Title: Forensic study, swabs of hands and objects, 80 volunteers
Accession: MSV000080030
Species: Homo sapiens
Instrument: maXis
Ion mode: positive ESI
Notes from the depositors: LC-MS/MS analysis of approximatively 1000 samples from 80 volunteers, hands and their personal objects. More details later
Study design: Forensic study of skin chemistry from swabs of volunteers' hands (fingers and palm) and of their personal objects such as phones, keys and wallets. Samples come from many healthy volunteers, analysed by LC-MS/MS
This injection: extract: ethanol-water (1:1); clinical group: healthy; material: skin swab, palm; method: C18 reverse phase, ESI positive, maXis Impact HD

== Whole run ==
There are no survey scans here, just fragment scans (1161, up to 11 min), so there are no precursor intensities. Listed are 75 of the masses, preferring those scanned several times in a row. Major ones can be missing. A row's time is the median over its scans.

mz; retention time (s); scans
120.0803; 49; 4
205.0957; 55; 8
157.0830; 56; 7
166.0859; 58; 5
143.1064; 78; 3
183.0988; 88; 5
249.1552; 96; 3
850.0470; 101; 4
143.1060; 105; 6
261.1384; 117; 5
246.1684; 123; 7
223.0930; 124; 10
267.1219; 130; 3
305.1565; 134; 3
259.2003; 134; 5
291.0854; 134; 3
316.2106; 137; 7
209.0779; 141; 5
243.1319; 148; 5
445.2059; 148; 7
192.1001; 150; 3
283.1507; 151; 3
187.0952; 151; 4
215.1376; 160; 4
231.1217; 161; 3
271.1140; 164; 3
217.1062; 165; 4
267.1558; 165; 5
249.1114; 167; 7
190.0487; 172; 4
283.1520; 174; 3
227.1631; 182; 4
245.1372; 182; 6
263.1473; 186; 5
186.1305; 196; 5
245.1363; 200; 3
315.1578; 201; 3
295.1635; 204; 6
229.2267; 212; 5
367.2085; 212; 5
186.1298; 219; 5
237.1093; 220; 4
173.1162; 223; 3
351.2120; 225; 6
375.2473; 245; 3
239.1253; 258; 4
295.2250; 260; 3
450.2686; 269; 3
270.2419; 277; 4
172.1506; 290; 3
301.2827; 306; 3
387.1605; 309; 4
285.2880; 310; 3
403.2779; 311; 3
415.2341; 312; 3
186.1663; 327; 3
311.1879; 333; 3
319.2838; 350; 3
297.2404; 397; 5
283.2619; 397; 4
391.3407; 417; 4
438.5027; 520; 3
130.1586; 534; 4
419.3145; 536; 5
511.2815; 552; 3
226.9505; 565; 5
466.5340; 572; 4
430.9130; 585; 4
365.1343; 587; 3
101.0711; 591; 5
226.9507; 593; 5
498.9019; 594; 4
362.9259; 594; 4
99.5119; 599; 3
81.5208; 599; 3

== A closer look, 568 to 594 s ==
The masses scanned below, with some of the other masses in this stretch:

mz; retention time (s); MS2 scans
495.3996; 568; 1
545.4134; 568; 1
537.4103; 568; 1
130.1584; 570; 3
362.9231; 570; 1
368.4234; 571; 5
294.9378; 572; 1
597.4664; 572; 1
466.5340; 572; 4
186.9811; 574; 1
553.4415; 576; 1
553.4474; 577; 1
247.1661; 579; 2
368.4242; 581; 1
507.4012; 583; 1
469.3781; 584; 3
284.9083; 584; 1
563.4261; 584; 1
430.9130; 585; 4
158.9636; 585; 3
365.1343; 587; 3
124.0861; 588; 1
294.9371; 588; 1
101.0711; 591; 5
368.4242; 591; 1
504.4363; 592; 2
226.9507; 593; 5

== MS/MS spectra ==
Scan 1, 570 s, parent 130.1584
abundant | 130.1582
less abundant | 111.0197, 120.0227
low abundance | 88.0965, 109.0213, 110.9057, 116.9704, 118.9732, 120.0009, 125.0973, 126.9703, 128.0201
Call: Ion formula probably C8H20N+.

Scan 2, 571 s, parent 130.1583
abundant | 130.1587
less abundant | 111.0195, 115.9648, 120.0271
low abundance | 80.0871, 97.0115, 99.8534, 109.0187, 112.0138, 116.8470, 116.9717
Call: Ion formula probably C8H20N+.

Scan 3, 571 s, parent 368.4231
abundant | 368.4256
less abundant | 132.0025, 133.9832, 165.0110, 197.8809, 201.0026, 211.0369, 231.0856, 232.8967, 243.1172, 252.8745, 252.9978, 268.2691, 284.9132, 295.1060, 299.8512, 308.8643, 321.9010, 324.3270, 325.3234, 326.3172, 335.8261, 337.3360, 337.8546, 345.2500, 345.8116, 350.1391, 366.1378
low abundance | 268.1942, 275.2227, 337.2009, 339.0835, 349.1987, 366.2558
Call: Ion formula probably C25H54N+. Much of the strong signal is not assigned to this ion.

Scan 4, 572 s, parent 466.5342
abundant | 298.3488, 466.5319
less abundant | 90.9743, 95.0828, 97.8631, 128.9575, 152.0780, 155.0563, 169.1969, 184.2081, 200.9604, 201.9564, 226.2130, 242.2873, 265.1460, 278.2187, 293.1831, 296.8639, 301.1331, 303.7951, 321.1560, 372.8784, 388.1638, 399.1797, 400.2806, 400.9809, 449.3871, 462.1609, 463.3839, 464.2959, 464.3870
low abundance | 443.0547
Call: Ion formula probably C32H68N+.

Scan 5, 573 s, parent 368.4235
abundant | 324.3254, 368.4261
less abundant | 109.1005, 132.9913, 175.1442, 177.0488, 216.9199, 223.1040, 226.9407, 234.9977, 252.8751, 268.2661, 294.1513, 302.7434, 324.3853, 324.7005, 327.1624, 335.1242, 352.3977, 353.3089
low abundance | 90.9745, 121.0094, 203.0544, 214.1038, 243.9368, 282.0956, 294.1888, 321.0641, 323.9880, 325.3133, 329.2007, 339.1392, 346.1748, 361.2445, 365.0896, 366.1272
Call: Ion formula probably C25H54N+.

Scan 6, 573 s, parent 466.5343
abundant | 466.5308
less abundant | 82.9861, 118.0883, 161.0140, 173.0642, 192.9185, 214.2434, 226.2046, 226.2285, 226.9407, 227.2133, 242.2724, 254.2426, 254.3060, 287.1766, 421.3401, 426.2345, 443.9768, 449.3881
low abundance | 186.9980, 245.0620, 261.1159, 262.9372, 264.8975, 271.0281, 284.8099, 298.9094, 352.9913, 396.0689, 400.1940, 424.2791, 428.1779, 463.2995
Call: Ion formula probably C32H68N+. A better scan would help confirm this.

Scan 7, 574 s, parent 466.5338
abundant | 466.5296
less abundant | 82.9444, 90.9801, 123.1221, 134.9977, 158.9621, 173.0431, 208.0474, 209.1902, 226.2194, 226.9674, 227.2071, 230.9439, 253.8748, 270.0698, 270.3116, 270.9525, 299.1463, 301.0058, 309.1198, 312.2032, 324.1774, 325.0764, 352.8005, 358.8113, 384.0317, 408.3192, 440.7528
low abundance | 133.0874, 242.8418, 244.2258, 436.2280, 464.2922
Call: Ion formula probably C32H68N+. A better scan would help confirm this. Much of the strong signal is not assigned to this ion.

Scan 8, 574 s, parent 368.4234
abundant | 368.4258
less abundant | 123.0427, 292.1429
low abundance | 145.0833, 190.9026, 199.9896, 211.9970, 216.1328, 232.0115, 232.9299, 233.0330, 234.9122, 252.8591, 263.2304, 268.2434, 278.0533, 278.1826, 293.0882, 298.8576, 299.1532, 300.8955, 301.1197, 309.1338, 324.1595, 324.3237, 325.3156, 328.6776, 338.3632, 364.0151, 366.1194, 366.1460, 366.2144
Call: Ion formula probably C25H54N+.

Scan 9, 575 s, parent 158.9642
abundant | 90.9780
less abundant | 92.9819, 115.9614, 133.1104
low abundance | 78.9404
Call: Likely salt cluster ion. A better scan would help confirm this. Confidence 0.64.

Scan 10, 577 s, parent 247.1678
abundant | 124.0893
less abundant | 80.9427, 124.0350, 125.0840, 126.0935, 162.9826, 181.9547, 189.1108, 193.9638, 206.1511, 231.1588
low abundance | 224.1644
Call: Ion formula probably C12H19N6+. The call may need more than this one scan. Much of the strong signal is not assigned to this ion.

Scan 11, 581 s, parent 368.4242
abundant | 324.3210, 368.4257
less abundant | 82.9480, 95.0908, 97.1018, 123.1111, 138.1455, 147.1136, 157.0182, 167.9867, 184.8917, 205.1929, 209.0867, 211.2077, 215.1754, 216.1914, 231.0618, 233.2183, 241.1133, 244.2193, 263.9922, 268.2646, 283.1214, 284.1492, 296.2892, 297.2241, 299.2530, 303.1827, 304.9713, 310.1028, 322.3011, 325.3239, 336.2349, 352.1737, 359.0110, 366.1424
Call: Ion formula probably C25H54N+. Much of the strong signal is not assigned to this ion.

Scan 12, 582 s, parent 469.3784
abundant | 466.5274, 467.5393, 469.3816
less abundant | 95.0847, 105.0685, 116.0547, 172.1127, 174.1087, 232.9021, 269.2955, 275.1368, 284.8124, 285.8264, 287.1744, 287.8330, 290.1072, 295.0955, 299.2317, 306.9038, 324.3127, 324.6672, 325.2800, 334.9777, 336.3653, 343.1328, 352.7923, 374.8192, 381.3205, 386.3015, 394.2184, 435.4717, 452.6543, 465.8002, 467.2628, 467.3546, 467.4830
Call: Fragments with one fitting formula: 172.1127 C12H14N+, 95.0847 C7H11+. No confident formula. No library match.

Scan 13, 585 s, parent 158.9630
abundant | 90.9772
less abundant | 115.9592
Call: Likely salt cluster ion. A better scan would help confirm this. Confidence 0.92.

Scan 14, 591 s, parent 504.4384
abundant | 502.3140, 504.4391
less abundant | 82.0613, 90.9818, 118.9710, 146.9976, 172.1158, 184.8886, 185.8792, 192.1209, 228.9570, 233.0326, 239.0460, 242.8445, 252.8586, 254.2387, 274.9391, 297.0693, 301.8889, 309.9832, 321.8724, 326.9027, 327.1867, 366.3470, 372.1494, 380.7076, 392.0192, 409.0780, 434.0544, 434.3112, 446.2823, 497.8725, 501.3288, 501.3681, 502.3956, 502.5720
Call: Composition C30H59NNaO3+; not identified further. Another ion of the same compound would help confirm this. Much of the strong signal is not assigned to this ion.

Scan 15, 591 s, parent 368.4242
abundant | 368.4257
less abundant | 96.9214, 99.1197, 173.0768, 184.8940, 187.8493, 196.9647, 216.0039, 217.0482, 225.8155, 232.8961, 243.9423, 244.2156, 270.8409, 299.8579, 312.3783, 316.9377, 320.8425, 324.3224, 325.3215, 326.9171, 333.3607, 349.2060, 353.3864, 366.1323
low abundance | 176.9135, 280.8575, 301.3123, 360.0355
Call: Ion formula probably C25H54N+. Much of the strong signal is not assigned to this ion.

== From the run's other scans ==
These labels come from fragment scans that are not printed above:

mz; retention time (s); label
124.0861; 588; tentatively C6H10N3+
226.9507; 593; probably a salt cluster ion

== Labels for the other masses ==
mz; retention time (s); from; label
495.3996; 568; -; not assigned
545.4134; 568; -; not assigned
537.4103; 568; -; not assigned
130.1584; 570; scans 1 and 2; tentatively C8H20N+
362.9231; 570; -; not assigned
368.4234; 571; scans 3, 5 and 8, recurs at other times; tentatively C25H54N+ (the spectrum may be mixed) (perhaps background, or a peak's tail)
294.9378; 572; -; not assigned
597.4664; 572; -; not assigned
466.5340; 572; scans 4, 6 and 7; tentatively C32H68N+
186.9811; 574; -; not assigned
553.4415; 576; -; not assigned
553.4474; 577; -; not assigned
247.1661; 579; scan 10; tentatively C12H19N6+ (the spectrum may be mixed)
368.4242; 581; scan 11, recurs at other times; tentatively C25H54N+ (the spectrum may be mixed) (perhaps background, or a peak's tail)
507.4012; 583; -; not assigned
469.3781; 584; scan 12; not assigned
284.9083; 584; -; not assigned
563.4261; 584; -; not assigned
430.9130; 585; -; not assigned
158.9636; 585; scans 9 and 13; probably a salt cluster ion
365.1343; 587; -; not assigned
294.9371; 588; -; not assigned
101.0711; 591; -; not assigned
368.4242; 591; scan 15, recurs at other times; tentatively C25H54N+ (the spectrum may be mixed) (perhaps background, or a peak's tail)
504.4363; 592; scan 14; probably C30H59NNaO3+ (the spectrum may be mixed)